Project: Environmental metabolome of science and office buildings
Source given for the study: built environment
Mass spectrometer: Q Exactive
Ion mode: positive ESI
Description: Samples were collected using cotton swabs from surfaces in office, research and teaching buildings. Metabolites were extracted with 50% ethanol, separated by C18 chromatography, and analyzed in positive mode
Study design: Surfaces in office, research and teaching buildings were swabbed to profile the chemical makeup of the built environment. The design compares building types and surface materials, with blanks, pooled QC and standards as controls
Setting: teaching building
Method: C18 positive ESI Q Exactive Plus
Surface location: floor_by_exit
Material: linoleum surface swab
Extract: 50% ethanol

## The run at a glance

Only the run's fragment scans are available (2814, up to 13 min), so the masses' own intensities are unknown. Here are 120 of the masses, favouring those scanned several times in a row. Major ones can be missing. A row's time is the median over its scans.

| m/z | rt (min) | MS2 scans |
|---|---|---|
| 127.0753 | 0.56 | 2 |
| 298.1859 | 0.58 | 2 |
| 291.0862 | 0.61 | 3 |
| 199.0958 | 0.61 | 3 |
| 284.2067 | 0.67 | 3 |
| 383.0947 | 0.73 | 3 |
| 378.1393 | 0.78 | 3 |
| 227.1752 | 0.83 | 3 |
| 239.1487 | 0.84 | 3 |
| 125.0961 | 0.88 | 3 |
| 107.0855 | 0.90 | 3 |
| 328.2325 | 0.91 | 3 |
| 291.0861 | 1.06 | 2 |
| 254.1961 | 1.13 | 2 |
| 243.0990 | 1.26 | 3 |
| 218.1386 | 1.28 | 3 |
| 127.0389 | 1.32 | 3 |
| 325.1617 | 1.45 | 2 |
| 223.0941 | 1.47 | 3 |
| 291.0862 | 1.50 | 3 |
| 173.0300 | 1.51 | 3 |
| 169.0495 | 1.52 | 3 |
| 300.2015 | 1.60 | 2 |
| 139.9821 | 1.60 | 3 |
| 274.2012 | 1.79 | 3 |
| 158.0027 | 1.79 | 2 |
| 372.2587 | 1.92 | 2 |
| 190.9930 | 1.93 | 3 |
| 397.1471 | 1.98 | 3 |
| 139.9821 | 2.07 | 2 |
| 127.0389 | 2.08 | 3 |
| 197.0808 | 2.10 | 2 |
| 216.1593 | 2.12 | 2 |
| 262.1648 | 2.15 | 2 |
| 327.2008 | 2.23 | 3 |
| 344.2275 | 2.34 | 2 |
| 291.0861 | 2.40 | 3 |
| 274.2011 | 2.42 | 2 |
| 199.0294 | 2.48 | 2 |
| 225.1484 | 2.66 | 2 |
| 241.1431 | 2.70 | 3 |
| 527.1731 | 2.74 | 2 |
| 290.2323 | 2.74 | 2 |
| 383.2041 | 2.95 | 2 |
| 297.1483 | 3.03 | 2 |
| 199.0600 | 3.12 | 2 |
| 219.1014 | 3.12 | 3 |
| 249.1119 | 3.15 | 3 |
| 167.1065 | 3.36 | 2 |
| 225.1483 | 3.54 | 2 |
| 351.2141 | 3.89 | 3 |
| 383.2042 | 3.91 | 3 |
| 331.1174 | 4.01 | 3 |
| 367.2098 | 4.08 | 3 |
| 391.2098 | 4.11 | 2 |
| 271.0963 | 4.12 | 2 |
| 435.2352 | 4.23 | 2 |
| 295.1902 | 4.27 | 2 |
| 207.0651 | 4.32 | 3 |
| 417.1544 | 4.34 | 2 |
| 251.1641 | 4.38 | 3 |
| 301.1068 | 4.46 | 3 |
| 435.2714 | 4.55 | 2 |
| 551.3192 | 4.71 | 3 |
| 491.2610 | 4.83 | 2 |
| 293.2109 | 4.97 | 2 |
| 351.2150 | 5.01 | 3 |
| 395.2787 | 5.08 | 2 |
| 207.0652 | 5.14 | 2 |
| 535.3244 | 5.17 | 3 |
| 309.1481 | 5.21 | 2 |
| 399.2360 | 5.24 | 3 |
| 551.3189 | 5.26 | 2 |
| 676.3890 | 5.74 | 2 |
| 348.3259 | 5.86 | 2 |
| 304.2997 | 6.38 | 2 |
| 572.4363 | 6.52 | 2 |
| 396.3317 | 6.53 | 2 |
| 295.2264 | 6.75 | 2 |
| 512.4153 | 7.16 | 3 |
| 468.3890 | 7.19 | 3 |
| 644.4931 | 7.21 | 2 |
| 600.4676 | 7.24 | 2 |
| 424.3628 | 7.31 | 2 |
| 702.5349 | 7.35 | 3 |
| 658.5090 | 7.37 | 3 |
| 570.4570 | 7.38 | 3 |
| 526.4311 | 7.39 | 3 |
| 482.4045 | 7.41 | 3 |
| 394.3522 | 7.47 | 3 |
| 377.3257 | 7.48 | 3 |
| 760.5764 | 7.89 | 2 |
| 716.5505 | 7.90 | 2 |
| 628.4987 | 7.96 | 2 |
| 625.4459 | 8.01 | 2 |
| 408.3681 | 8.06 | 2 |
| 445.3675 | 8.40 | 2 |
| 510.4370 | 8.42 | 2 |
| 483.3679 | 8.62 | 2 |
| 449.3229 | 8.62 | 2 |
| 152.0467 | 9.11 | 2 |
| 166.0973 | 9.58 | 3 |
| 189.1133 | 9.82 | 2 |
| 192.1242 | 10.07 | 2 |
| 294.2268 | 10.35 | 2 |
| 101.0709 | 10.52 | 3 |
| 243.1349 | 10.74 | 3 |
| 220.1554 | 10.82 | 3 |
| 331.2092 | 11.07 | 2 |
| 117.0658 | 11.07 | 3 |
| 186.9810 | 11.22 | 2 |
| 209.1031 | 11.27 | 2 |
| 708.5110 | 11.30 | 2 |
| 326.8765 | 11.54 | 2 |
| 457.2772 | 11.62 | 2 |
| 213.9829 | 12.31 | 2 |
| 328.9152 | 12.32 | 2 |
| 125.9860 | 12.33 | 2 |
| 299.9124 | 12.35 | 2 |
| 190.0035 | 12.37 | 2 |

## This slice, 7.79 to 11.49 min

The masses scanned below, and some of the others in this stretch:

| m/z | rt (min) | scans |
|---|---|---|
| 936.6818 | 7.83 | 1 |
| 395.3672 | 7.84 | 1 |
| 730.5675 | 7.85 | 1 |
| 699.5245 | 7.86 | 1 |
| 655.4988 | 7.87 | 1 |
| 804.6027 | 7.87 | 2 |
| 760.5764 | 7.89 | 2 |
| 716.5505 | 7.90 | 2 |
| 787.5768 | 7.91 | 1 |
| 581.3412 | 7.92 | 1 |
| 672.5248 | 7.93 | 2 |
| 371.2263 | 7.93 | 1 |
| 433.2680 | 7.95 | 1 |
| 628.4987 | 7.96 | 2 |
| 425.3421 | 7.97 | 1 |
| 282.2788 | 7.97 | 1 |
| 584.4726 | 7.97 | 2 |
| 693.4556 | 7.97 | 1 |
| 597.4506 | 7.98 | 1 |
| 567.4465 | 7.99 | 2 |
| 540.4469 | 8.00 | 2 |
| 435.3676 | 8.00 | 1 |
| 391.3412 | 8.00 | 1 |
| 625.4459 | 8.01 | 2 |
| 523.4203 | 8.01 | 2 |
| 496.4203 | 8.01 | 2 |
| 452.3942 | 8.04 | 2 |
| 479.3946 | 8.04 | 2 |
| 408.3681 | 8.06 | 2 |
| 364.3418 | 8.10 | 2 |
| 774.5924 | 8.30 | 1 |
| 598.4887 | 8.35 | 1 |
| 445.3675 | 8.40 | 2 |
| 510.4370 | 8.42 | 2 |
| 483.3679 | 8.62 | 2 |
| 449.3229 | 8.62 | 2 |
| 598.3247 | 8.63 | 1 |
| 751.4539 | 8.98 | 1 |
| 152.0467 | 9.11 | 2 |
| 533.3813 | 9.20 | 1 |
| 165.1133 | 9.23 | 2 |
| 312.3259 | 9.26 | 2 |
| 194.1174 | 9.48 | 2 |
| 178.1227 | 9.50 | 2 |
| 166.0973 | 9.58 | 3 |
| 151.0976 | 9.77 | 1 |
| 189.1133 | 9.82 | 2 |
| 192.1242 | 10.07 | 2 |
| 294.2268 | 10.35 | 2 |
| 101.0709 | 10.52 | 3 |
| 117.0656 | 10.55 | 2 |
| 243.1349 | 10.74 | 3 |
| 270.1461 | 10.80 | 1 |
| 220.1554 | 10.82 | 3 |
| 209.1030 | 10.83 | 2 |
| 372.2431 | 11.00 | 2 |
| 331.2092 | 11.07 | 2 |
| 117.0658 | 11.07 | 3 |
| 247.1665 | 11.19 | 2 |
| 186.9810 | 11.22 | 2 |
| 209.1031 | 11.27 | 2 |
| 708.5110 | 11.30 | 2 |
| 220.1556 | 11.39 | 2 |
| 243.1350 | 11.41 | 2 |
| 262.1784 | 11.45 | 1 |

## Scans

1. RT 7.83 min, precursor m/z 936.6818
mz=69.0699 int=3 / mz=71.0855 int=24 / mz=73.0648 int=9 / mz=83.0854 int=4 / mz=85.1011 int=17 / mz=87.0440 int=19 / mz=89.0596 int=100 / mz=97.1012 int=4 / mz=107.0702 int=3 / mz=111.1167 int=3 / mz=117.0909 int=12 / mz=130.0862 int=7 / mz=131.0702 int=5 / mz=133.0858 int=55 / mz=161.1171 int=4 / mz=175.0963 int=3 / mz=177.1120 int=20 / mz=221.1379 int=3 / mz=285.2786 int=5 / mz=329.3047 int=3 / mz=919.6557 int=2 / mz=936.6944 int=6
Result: [M+NH4]+ of C46H94O17; a weak lead is CCCCCCCCCCCCCCOCCOCCOCCOCCOCCOCCOCCOCCOCCOCCOCCOCCOCCOCCOCCOCCO or something close to it. Estimated probability 0.52. Class: Organooxygen compounds.
Peak formulas, by exact mass: m/z 71.0855 C5H11+; m/z 73.0648 C4H9O+; m/z 85.1011 C6H13+; m/z 87.0440 C4H7O2+; m/z 89.0596 C4H9O2+; m/z 97.1012 C7H13+; m/z 117.0909 C6H13O2+; m/z 131.0702 C6H11O3+; m/z 133.0858 C6H13O3+; m/z 177.1120 C8H17O4+; m/z 285.2786 C18H37O2+
Candidates for C46H94O17 [M+NH4]+, with the chance of each: CCCCCCCCCCCCCCOCCOCCOCCOCCOCCOCCOCCOCCOCCOCCOCCOCCOCCOCCOCCOCCO 0.41; not listed 0.59

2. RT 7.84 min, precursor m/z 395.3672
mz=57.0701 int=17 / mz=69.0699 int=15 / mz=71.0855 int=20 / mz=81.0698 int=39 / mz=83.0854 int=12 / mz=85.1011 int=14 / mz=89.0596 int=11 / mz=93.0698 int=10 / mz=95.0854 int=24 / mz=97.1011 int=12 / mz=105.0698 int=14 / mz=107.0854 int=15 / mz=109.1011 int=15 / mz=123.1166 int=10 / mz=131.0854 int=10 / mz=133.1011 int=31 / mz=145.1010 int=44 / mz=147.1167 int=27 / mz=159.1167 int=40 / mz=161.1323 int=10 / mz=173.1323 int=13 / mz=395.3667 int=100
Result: Likely formula C29H50O2 ([M+H-2H2O]+, ion C29H47+). Estimated probability 0.86. Class: Steroids and steroid derivatives.
Peak formulas, by exact mass: m/z 57.0701 C4H9+; m/z 69.0699 C5H9+; m/z 71.0855 C5H11+; m/z 81.0698 C6H9+; m/z 83.0854 C6H11+; m/z 85.1011 C6H13+; m/z 93.0698 C7H9+; m/z 95.0854 C7H11+; m/z 97.1011 C7H13+; m/z 105.0698 C8H9+; m/z 107.0854 C8H11+; m/z 109.1011 C8H13+; m/z 123.1166 C9H15+; m/z 131.0854 C10H11+; m/z 133.1011 C10H13+; m/z 145.1010 C11H13+; m/z 147.1167 C11H15+; m/z 159.1167 C12H15+; m/z 161.1323 C12H17+; m/z 173.1323 C13H17+; m/z 395.3667 precursor

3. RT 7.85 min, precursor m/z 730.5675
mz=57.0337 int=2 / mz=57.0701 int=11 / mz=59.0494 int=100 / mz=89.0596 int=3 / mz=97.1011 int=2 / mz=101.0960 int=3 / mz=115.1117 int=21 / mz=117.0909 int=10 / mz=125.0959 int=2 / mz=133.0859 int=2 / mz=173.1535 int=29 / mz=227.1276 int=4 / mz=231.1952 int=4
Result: Likely formula C37H76O12 ([M+NH4]+, ion C37H80NO12+). Estimated probability 0.79.
Peak formulas, by exact mass: m/z 57.0701 C4H9+; m/z 59.0494 C3H7O+; m/z 115.1117 C7H15O+; m/z 117.0909 C6H13O2+; m/z 173.1535 C10H21O2+; m/z 227.1276 C12H19O4+
Candidates for C37H76O12 [M+NH4]+, with the chance of each: CCCCOCC(C)OCC(C)OCC(C)OCC(C)OCC(C)OCC(C)OCC(C)OCC(C)OCC(C)OCC(C)OCC(C)O 0.20; CCCCOC(C)COC(C)COC(C)COC(C)COC(C)COC(C)COC(C)COC(C)COC(C)COC(C)COC(C)CO 0.11; not listed 0.69

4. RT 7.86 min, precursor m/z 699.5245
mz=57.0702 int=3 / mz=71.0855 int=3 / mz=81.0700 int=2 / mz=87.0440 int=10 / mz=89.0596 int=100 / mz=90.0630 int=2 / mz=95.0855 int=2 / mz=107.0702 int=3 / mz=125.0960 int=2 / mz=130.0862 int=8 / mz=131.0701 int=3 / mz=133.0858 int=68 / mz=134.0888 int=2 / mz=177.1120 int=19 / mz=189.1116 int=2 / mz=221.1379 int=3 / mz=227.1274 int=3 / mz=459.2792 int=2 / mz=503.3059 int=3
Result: [M+H]+ of C36H74O12; a weak lead is CCCCCCCCCCCCCCOCCOCCOCCOCCOCCOCCOCCOCCOCCOCCOCCO or something close to it. Estimated probability 0.59. Class: Organooxygen compounds.
Peak formulas, by exact mass: m/z 87.0440 C4H7O2+; m/z 89.0596 C4H9O2+; m/z 133.0858 C6H13O3+; m/z 177.1120 C8H17O4+

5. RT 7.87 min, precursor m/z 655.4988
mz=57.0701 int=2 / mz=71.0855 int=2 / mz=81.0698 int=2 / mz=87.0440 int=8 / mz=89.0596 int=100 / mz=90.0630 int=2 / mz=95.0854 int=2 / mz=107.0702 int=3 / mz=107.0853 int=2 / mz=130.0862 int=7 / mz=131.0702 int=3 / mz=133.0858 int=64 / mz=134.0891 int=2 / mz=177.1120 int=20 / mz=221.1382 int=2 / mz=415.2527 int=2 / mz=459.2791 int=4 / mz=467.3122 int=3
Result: [M+H]+ of C34H70O11; a weak lead is CCCCCCCCCCCCCCOCCOCCOCCOCCOCCOCCOCCOCCOCCOCCO or something close to it. Estimated probability 0.54.
Peak formulas, by exact mass: m/z 87.0440 C4H7O2+; m/z 89.0596 C4H9O2+; m/z 133.0858 C6H13O3+; m/z 177.1120 C8H17O4+; m/z 459.2791 C20H43O11+

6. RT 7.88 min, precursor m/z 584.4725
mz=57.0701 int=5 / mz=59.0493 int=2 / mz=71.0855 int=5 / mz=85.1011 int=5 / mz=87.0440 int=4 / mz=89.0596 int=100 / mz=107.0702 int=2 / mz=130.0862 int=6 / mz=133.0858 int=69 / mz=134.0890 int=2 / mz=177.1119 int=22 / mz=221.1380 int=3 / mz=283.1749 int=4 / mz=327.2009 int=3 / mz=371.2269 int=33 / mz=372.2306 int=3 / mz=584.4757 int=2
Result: [M+NH4]+ of C30H62O9; a weak lead is CCCCCCCCCCCCCCOCCOCCOCCOCCOCCOCCOCCOCCO or something close to it. Estimated probability 0.59. Class: Organooxygen compounds.
Peak formulas, by exact mass: m/z 57.0701 C4H9+; m/z 71.0855 C5H11+; m/z 85.1011 C6H13+; m/z 87.0440 C4H7O2+; m/z 89.0596 C4H9O2+; m/z 133.0858 C6H13O3+; m/z 177.1119 C8H17O4+; m/z 371.2269 C16H35O9+; m/z 584.4757 precursor

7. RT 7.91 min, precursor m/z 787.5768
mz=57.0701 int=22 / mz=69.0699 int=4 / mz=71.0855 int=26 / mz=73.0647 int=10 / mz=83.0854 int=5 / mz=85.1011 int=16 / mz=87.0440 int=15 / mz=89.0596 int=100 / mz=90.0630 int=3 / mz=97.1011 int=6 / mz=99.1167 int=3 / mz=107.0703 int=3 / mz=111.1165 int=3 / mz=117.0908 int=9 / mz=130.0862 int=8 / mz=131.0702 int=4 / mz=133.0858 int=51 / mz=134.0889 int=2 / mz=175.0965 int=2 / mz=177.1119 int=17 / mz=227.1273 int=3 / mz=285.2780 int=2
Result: [M+H]+ of C40H82O14; a weak lead is CCCCCCCCCCCCCCOCCOCCOCCOCCOCCOCCOCCOCCOCCOCCOCCOCCOCCO or something close to it. Estimated probability 0.52.
Peak formulas, by exact mass: m/z 57.0701 C4H9+; m/z 71.0855 C5H11+; m/z 73.0647 C4H9O+; m/z 83.0854 C6H11+; m/z 85.1011 C6H13+; m/z 87.0440 C4H7O2+; m/z 89.0596 C4H9O2+; m/z 97.1011 C7H13+; m/z 117.0908 C6H13O2+; m/z 131.0702 C6H11O3+; m/z 133.0858 C6H13O3+; m/z 177.1119 C8H17O4+
Candidates for C40H82O14 [M+H]+, with the chance of each: CCCCCCCCCCCCCCOCCOCCOCCOCCOCCOCCOCCOCCOCCOCCOCCOCCOCCO 0.41; not listed 0.59

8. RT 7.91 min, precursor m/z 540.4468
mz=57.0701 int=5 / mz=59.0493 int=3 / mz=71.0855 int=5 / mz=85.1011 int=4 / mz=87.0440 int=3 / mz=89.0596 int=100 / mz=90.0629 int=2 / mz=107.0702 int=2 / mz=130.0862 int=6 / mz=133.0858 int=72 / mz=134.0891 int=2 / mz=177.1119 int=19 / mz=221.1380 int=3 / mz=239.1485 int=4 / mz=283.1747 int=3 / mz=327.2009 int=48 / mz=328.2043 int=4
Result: [M+NH4]+ of C28H58O8; a weak lead is CCCCCCCCCCCCCCOCCOCCOCCOCCOCCOCCOCCO or something close to it. Estimated probability 0.60. Class: Organooxygen compounds.
Peak formulas, by exact mass: m/z 57.0701 C4H9+; m/z 71.0855 C5H11+; m/z 85.1011 C6H13+; m/z 327.2009 C14H31O8+

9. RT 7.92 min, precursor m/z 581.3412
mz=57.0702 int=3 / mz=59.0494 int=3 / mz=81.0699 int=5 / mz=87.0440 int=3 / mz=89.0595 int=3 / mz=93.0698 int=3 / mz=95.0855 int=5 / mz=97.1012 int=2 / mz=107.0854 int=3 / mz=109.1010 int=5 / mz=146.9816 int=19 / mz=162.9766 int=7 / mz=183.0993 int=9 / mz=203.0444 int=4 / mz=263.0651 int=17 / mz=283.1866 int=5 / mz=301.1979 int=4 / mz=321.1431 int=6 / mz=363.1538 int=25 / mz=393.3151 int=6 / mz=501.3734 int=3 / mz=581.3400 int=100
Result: Fragments with one fitting formula: 109.1010 C8H13+, 107.0854 C8H11+, 97.1012 C7H13+, 95.0855 C7H11+, 93.0698 C7H9+, 89.0595 C4H9O2+, 87.0440 C4H7O2+, 81.0699 C6H9+, 59.0494 C3H7O+, 57.0702 C4H9+.

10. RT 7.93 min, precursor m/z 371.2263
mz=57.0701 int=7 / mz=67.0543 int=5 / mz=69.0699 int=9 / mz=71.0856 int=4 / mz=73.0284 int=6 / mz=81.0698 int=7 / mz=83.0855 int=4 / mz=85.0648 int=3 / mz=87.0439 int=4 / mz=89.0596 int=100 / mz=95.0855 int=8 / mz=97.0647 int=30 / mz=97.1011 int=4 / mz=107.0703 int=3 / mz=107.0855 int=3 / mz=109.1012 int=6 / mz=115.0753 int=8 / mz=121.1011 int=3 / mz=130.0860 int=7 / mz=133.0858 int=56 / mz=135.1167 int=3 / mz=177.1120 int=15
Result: [M+H]+ of C16H34O9, probably Octaethylene glycol, OCCOCCOCCOCCOCCOCCOCCOCCO. This scan alone may not settle the call. Estimated probability 0.81.
Peak formulas, by exact mass: m/z 57.0701 C4H9+; m/z 67.0543 C5H7+; m/z 69.0699 C5H9+; m/z 71.0856 C5H11+; m/z 73.0284 C3H5O2+; m/z 81.0698 C6H9+; m/z 83.0855 C6H11+; m/z 87.0439 C4H7O2+; m/z 89.0596 C4H9O2+ (*CCOCCO); m/z 95.0855 C7H11+; m/z 97.0647 C6H9O+; m/z 109.1012 C8H13+; m/z 115.0753 C6H11O2+; m/z 133.0858 C6H13O3+ (*CCOCCOCCO); m/z 177.1120 C8H17O4+ (*CCOCCOCCOCCO)
Candidates for C16H34O9 [M+H]+, with the chance of each: Octaethylene glycol, OCCOCCOCCOCCOCCOCCOCCOCCO 0.81; not listed 0.19

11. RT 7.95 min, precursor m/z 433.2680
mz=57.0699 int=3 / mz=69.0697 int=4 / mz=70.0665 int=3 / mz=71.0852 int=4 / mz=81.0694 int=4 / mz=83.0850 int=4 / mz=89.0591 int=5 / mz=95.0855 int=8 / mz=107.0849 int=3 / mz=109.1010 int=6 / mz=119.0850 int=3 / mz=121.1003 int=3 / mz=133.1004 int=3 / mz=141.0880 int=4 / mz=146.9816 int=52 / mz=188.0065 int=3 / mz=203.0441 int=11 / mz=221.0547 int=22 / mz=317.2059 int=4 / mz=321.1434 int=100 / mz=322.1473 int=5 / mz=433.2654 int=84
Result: Fragments with one fitting formula: 109.1010 C8H13+, 95.0855 C7H11+. Tentative formulas, best first: C20H43NaO6P+ 0.10.

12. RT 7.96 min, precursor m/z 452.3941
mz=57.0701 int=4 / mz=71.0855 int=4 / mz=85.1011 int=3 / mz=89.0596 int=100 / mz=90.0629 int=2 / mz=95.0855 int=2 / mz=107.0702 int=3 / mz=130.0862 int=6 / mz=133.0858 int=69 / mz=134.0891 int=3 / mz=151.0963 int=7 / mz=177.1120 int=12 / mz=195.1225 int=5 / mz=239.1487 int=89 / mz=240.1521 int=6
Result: Likely CCCCCCCCCCCCCCOCCOCCOCCOCCOCCO or a close isomer (C24H50O6, [M+NH4]+). Estimated probability 0.75.
Peak formulas, by exact mass: m/z 71.0855 C5H11+; m/z 151.0963 C6H15O4+; m/z 195.1225 C8H19O5+; m/z 239.1487 C10H23O6+

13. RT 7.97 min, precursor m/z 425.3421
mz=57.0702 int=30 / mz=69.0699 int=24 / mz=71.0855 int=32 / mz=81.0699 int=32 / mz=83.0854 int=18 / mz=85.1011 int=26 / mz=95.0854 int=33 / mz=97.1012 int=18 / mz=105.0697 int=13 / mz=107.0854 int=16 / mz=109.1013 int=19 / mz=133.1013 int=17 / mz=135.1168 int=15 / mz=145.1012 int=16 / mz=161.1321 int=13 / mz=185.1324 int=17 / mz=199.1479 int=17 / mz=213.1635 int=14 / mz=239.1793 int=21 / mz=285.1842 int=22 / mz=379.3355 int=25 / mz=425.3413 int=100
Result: Best ion formula, uncertain: C29H45O2+. This scan alone may not settle the call. Estimated probability 0.87.
Peak formulas, by exact mass: m/z 57.0702 C4H9+; m/z 69.0699 C5H9+; m/z 71.0855 C5H11+; m/z 81.0699 C6H9+; m/z 83.0854 C6H11+; m/z 85.1011 C6H13+; m/z 95.0854 C7H11+; m/z 97.1012 C7H13+; m/z 105.0697 C8H9+; m/z 107.0854 C8H11+; m/z 109.1013 C8H13+; m/z 133.1013 C10H13+; m/z 135.1168 C10H15+; m/z 145.1012 C11H13+; m/z 161.1321 C12H17+; m/z 185.1324 C14H17+; m/z 199.1479 C15H19+; m/z 213.1635 C16H21+; m/z 239.1793 C18H23+; m/z 285.1842 C19H25O2+; m/z 379.3355 C28H43+ (loss of CH2O2); m/z 425.3413 precursor

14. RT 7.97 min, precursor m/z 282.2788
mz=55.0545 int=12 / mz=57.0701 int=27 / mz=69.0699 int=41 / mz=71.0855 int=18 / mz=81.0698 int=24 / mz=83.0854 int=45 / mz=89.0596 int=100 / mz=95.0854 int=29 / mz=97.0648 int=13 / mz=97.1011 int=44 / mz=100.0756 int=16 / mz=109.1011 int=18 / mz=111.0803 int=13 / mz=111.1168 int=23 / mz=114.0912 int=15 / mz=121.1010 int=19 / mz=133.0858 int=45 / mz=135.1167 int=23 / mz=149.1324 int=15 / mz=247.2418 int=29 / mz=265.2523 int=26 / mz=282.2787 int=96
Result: Ion formula C18H36NO+; adduct and structure open. Estimated probability 1.00.
Peak formulas, by exact mass: m/z 55.0545 C4H7+; m/z 57.0701 C4H9+; m/z 69.0699 C5H9+; m/z 71.0855 C5H11+; m/z 81.0698 C6H9+; m/z 83.0854 C6H11+; m/z 95.0854 C7H11+; m/z 97.0648 C6H9O+; m/z 97.1011 C7H13+; m/z 100.0756 C5H10NO+; m/z 109.1011 C8H13+; m/z 111.0803 C7H11O+; m/z 111.1168 C8H15+; m/z 114.0912 C6H12NO+; m/z 121.1010 C9H13+; m/z 135.1167 C10H15+; m/z 149.1324 C11H17+; m/z 247.2418 C18H31+ (loss of H2O + NH3); m/z 265.2523 C18H33O+ (loss of NH3); m/z 282.2787 precursor

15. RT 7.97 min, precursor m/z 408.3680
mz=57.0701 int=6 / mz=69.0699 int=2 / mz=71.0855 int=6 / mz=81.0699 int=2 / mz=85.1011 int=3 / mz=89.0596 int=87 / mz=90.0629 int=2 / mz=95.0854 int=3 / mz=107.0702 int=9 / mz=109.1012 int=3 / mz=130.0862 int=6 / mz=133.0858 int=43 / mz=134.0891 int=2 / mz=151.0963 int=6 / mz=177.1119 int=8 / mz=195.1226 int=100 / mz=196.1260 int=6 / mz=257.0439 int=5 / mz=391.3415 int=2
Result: [M+NH4]+ of C22H46O5; a weak lead is 2-[2-[2-(2-tetradecoxyethoxy)ethoxy]ethoxy]ethanol, CCCCCCCCCCCCCCOCCOCCOCCOCCO or something close to it. Estimated probability 0.62.
Peak formulas, by exact mass: m/z 57.0701 C4H9+; m/z 71.0855 C5H11+; m/z 107.0702 C4H11O3+; m/z 151.0963 C6H15O4+; m/z 195.1226 C8H19O5+

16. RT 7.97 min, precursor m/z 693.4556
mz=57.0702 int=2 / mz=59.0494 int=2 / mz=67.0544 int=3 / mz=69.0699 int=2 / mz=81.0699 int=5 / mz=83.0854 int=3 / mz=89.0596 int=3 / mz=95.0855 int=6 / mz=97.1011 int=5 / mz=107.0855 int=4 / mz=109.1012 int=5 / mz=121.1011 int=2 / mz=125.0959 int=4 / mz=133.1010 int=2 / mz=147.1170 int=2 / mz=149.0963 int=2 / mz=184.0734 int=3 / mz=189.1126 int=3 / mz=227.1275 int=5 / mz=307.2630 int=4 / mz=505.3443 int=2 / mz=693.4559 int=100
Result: Tentative formulas, best first: C39H65O10+ 0.85. Top candidate: [M+H]+ of C39H64O10. Under C39H65O10+: fragment formulas: 307.2630 C20H35O2+, 227.1275 C12H19O4+, 189.1126 C9H17O4+, 149.0963 C10H13O+, 147.1170 C11H15+, 133.1010 C10H13+, 125.0959 C8H13O+, 121.1011 C9H13+, 109.1012 C8H13+, 107.0855 C8H11+, 97.1011 C7H13+, 95.0855 C7H11+, 83.0854 C6H11+, 81.0699 C6H9+, 69.0699 C5H9+, 67.0544 C5H7+, 59.0494 C3H7O+, 57.0702 C4H9+.

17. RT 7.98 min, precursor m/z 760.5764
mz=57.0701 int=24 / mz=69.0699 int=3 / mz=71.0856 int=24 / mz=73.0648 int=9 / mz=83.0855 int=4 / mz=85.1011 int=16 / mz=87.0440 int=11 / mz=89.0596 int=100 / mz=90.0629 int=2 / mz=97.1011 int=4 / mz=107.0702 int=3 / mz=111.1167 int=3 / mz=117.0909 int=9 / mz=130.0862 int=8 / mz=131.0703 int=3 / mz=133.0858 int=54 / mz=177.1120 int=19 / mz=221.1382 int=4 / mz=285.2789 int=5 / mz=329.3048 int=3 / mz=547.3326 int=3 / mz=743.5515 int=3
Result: [M+NH4]+ of C38H78O13; a weak lead is CCCCCCCCCCCCCCOCCOCCOCCOCCOCCOCCOCCOCCOCCOCCOCCOCCO or something close to it. Estimated probability 0.53.
Peak formulas, by exact mass: m/z 57.0701 C4H9+; m/z 71.0856 C5H11+; m/z 73.0648 C4H9O+; m/z 83.0855 C6H11+; m/z 85.1011 C6H13+; m/z 87.0440 C4H7O2+; m/z 89.0596 C4H9O2+; m/z 97.1011 C7H13+; m/z 117.0909 C6H13O2+; m/z 133.0858 C6H13O3+; m/z 177.1120 C8H17O4+; m/z 285.2789 C18H37O2+

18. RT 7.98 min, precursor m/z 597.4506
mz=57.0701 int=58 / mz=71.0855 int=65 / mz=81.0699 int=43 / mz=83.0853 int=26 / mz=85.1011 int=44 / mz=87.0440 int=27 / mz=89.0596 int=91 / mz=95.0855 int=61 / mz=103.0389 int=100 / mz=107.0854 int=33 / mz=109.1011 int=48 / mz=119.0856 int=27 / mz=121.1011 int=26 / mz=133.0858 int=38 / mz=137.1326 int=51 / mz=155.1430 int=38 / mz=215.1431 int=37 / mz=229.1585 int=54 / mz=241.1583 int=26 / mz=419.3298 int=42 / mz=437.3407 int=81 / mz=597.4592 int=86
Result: Fragments with one fitting formula: 155.1430 C10H19O+, 137.1326 C10H17+, 133.0858 C6H13O3+, 121.1011 C9H13+, 119.0856 C9H11+, 109.1011 C8H13+, 107.0854 C8H11+, 103.0389 C4H7O3+, 95.0855 C7H11+, 89.0596 C4H9O2+, 87.0440 C4H7O2+, 85.1011 C6H13+, 83.0853 C6H11+, 81.0699 C6H9+, 71.0855 C5H11+, 57.0701 C4H9+.

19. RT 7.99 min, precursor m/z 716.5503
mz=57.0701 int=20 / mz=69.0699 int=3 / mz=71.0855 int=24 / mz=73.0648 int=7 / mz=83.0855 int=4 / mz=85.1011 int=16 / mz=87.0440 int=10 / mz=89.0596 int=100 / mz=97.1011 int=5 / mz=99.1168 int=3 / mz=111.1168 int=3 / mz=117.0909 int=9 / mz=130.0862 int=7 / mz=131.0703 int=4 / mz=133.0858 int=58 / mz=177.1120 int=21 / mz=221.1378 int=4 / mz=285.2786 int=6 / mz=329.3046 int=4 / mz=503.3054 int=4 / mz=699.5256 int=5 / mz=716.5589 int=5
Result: Appears at about the same time as scan 4, and the two masses fit one molecule, C36H74O12, as [M+H]+ there and [M+NH4]+ here. [M+NH4]+ of C36H74O12; a weak lead is CCCCCCCCCCCCCCOCCOCCOCCOCCOCCOCCOCCOCCOCCOCCOCCO or something close to it. Estimated probability 0.56.
Peak formulas, by exact mass: m/z 57.0701 C4H9+; m/z 71.0855 C5H11+; m/z 73.0648 C4H9O+; m/z 85.1011 C6H13+; m/z 87.0440 C4H7O2+; m/z 89.0596 C4H9O2+; m/z 97.1011 C7H13+; m/z 117.0909 C6H13O2+; m/z 133.0858 C6H13O3+; m/z 177.1120 C8H17O4+; m/z 285.2786 C18H37O2+; m/z 503.3054 C22H47O12+; m/z 699.5256 C36H75O12+ (loss of NH3); m/z 716.5589 precursor

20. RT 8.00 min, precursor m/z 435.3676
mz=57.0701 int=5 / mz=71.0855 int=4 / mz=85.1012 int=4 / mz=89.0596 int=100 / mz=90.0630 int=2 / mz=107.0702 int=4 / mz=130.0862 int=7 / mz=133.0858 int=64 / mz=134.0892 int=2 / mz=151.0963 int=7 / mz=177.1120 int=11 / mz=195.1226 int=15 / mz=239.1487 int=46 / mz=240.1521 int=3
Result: Elutes with scan 12, and the two masses fit one molecule, C24H50O6, as [M+NH4]+ there and [M+H]+ here. [M+H]+ of C24H50O6; a weak lead is CCCCCCCCCCCCCCOCCOCCOCCOCCOCCO or something close to it. Estimated probability 0.51. Class: Organooxygen compounds.
Peak formulas, by exact mass: m/z 57.0701 C4H9+; m/z 71.0855 C5H11+; m/z 151.0963 C6H15O4+; m/z 195.1226 C8H19O5+; m/z 239.1487 C10H23O6+

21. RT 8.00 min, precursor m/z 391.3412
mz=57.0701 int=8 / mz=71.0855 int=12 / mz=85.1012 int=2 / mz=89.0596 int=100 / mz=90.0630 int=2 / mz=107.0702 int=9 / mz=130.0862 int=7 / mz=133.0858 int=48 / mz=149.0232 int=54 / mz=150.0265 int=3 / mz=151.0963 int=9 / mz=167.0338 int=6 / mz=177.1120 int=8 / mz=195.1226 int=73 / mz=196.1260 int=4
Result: Comes out with scan 15, and together they fit one molecule, C22H46O5, as [M+NH4]+ there and [M+H]+ here. [M+H]+ of C22H46O5; a weak lead is 2-[2-[2-(2-tetradecoxyethoxy)ethoxy]ethoxy]ethanol, CCCCCCCCCCCCCCOCCOCCOCCOCCO or something close to it. Estimated probability 0.65.
Peak formulas, by exact mass: m/z 57.0701 C4H9+; m/z 71.0855 C5H11+; m/z 107.0702 C4H11O3+; m/z 151.0963 C6H15O4+; m/z 195.1226 C8H19O5+

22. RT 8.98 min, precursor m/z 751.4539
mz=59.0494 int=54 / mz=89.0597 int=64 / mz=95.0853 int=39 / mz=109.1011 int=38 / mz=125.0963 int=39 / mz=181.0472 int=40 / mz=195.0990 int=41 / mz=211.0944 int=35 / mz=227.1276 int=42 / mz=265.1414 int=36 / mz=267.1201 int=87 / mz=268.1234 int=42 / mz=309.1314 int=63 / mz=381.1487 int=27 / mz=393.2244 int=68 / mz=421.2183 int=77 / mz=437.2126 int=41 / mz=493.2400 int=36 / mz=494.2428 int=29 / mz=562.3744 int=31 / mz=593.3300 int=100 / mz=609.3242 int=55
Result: Fragments with one fitting formula: 125.0963 C8H13O+, 109.1011 C8H13+, 95.0853 C7H11+, 89.0597 C4H9O2+, 59.0494 C3H7O+.

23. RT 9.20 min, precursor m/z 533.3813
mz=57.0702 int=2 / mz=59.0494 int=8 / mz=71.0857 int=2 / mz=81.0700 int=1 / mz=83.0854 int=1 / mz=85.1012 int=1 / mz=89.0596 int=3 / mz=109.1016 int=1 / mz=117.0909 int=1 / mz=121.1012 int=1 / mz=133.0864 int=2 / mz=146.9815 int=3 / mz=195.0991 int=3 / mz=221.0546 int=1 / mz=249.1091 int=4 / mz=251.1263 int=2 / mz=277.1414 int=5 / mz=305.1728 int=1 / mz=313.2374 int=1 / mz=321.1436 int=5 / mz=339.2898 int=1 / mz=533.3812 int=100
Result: Likely formula C30H54O6 ([M+Na]+, ion C30H54NaO6+). This scan alone may not settle the call. Estimated probability 0.91.
Peak formulas, by exact mass: m/z 57.0702 C4H9+; m/z 59.0494 C3H7O+; m/z 71.0857 C5H11+; m/z 81.0700 C6H9+; m/z 83.0854 C6H11+; m/z 85.1012 C6H13+; m/z 109.1016 C8H13+; m/z 117.0909 C6H13O2+; m/z 121.1012 C9H13+; m/z 195.0991 C9H16NaO3+; m/z 249.1091 C12H18NaO4+; m/z 277.1414 C14H22NaO4+; m/z 305.1728 C16H26NaO4+; m/z 313.2374 C18H33O4+; m/z 339.2898 C21H39O3+; m/z 533.3812 precursor

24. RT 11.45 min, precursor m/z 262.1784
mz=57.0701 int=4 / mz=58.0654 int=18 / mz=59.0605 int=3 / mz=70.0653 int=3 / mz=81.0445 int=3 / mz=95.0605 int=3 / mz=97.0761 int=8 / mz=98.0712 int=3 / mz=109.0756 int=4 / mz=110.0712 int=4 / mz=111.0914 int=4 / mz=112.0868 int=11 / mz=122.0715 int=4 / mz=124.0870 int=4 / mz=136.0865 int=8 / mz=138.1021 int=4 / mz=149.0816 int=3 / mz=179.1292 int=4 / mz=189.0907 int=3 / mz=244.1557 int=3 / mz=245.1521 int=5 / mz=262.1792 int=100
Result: Precursor loses NH3 to 245.1521. Fragments with one fitting formula: 112.0868 C5H10N3+, 111.0914 C6H11N2+, 98.0712 C4H8N3+, 97.0761 C5H9N2+, 70.0653 C4H8N+, 59.0605 C2H7N2+, 58.0654 C3H8N+, 57.0701 C4H9+.

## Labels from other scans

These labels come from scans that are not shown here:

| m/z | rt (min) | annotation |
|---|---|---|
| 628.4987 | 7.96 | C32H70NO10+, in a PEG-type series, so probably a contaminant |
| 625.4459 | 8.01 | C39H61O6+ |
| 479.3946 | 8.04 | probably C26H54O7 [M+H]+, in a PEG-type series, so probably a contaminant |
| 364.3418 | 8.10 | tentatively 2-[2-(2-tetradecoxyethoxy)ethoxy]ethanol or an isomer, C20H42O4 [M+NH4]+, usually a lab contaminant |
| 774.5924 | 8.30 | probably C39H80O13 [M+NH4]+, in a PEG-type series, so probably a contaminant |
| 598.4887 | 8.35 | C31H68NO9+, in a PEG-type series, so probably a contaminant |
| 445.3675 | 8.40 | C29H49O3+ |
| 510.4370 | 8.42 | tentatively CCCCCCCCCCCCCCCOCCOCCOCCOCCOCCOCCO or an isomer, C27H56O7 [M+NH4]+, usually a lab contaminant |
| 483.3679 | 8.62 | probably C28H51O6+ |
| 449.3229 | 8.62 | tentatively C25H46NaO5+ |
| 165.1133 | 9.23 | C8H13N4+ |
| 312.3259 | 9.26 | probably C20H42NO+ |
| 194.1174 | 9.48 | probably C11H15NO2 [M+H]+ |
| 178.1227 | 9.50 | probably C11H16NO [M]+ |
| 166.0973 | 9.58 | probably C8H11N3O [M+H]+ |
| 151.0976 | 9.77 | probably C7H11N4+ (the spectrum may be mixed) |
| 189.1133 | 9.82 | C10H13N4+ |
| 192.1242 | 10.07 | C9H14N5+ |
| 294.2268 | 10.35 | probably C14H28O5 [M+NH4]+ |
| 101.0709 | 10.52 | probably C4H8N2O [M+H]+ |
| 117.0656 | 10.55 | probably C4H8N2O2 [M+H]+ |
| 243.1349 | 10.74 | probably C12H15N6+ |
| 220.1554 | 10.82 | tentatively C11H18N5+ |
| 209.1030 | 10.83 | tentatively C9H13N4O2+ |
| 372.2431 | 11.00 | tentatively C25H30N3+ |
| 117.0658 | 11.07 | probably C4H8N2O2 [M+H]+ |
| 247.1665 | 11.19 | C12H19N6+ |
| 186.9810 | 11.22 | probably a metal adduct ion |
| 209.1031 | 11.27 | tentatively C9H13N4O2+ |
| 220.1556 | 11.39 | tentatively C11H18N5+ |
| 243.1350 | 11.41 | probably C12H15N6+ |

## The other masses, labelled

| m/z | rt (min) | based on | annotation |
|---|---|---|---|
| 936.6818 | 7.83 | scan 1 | tentatively CCCCCCCCCCCCCCOCCOCCOCCOCCOCCOCCOCCOCCOCCOCCOCCOCCOCCOCCOCCOCCO or an isomer, C46H94O17 [M+NH4]+, usually a lab contaminant |
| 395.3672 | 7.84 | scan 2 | probably C29H50O2 [M+H-2H2O]+ |
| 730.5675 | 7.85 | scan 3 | probably C37H76O12 [M+NH4]+, in a PEG-type series, so probably a contaminant |
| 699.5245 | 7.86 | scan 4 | tentatively CCCCCCCCCCCCCCOCCOCCOCCOCCOCCOCCOCCOCCOCCOCCOCCO or an isomer, C36H74O12 [M+H]+, usually a lab contaminant |
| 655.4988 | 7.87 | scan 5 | tentatively CCCCCCCCCCCCCCOCCOCCOCCOCCOCCOCCOCCOCCOCCOCCO or an isomer, C34H70O11 [M+H]+, usually a lab contaminant |
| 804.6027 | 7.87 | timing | probably [M+NH4]+ of the molecule that gives 787.5768 (C40H82O14), usually a lab contaminant |
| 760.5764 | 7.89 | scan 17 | tentatively CCCCCCCCCCCCCCOCCOCCOCCOCCOCCOCCOCCOCCOCCOCCOCCOCCO or an isomer, C38H78O13 [M+NH4]+, usually a lab contaminant |
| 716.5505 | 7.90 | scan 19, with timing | probably [M+NH4]+ of the molecule that gives 699.5245 (C36H74O12), usually a lab contaminant |
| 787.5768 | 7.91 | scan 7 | tentatively CCCCCCCCCCCCCCOCCOCCOCCOCCOCCOCCOCCOCCOCCOCCOCCOCCOCCO or an isomer, C40H82O14 [M+H]+, usually a lab contaminant |
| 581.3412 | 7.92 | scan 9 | not assigned |
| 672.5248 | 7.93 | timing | probably [M+NH4]+ of the molecule that gives 655.4988 (C34H70O11), usually a lab contaminant |
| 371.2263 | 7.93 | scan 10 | likely Octaethylene glycol, C16H34O9 [M+H]+, usually a lab contaminant |
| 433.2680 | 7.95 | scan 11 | not assigned |
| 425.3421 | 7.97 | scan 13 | tentatively C29H45O2+ |
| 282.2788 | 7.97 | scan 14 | C18H36NO+ |
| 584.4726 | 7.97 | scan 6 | tentatively CCCCCCCCCCCCCCOCCOCCOCCOCCOCCOCCOCCOCCO or an isomer, C30H62O9 [M+NH4]+, usually a lab contaminant |
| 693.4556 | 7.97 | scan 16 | not assigned |
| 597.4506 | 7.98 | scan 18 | not assigned |
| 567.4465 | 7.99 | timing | probably [M+H]+ of the molecule that gives 584.4726 (tentatively CCCCCCCCCCCCCCOCCOCCOCCOCCOCCOCCOCCOCCO or an isomer), usually a lab contaminant |
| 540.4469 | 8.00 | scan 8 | tentatively CCCCCCCCCCCCCCOCCOCCOCCOCCOCCOCCOCCO or an isomer, C28H58O8 [M+NH4]+, usually a lab contaminant |
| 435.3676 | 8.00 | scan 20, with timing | probably [M+H]+ of the molecule that gives 452.3942 (likely CCCCCCCCCCCCCCOCCOCCOCCOCCOCCO or an isomer), usually a lab contaminant |
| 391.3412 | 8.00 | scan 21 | tentatively 2-[2-[2-(2-tetradecoxyethoxy)ethoxy]ethoxy]ethanol or an isomer, C22H46O5 [M+H]+, usually a lab contaminant |
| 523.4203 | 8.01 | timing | probably [M+H]+ of the molecule that gives 540.4469 (tentatively CCCCCCCCCCCCCCOCCOCCOCCOCCOCCOCCOCCO or an isomer), usually a lab contaminant |
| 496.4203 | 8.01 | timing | probably [M+NH4]+ of the molecule that gives 479.3946 (C26H54O7), in a PEG-type series, so probably a contaminant |
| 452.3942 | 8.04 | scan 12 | likely CCCCCCCCCCCCCCOCCOCCOCCOCCOCCO or an isomer, C24H50O6 [M+NH4]+, usually a lab contaminant |
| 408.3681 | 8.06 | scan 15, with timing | probably [M+NH4]+ of the molecule that gives 391.3412 (C22H46O5), usually a lab contaminant |
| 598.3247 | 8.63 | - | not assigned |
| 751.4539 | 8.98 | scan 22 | not assigned |
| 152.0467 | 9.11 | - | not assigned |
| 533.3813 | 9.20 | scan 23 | probably C30H54O6 [M+Na]+ |
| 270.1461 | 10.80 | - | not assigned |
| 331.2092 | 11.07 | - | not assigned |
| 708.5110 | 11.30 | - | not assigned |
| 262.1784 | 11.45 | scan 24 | not assigned |

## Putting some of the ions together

- At 7.86 min, 2 masses probably come from one molecule, tentatively CCCCCCCCCCCCCCOCCOCCOCCOCCOCCOCCOCCOCCOCCOCCOCCO or an isomer (C36H74O12), usually a lab contaminant: 699.5245 [M+H]+ and 716.5505 [M+NH4]+.
- At 7.87 min, 2 masses probably come from one molecule, tentatively CCCCCCCCCCCCCCOCCOCCOCCOCCOCCOCCOCCOCCOCCOCCO or an isomer (C34H70O11), usually a lab contaminant: 655.4988 [M+H]+ and 672.5248 [M+NH4]+.
- At 7.91 min, 2 masses probably come from one molecule, tentatively CCCCCCCCCCCCCCOCCOCCOCCOCCOCCOCCOCCOCCOCCOCCOCCOCCOCCO or an isomer (C40H82O14), usually a lab contaminant: 787.5768 [M+H]+ and 804.6027 [M+NH4]+.
- At 7.97 min, 2 masses probably come from one molecule, tentatively CCCCCCCCCCCCCCOCCOCCOCCOCCOCCOCCOCCOCCO or an isomer (C30H62O9), usually a lab contaminant: 584.4726 [M+NH4]+ and 567.4465 [M+H]+.
- At 8.00 min, 2 masses probably come from one molecule, tentatively CCCCCCCCCCCCCCOCCOCCOCCOCCOCCOCCOCCO or an isomer (C28H58O8), usually a lab contaminant: 540.4469 [M+NH4]+ and 523.4203 [M+H]+.
- At 8.00 min, 2 masses probably come from one molecule, tentatively 2-[2-[2-(2-tetradecoxyethoxy)ethoxy]ethoxy]ethanol or an isomer (C22H46O5), usually a lab contaminant: 391.3412 [M+H]+ and 408.3681 [M+NH4]+.
- At 8.04 min, 2 masses probably come from one molecule, likely CCCCCCCCCCCCCCOCCOCCOCCOCCOCCO or an isomer (C24H50O6), usually a lab contaminant: 452.3942 [M+NH4]+ and 435.3676 [M+H]+.
- At 8.04 min, 2 masses probably come from one molecule, C26H54O7, in a PEG-type series, so probably a contaminant: 479.3946 [M+H]+ and 496.4203 [M+NH4]+.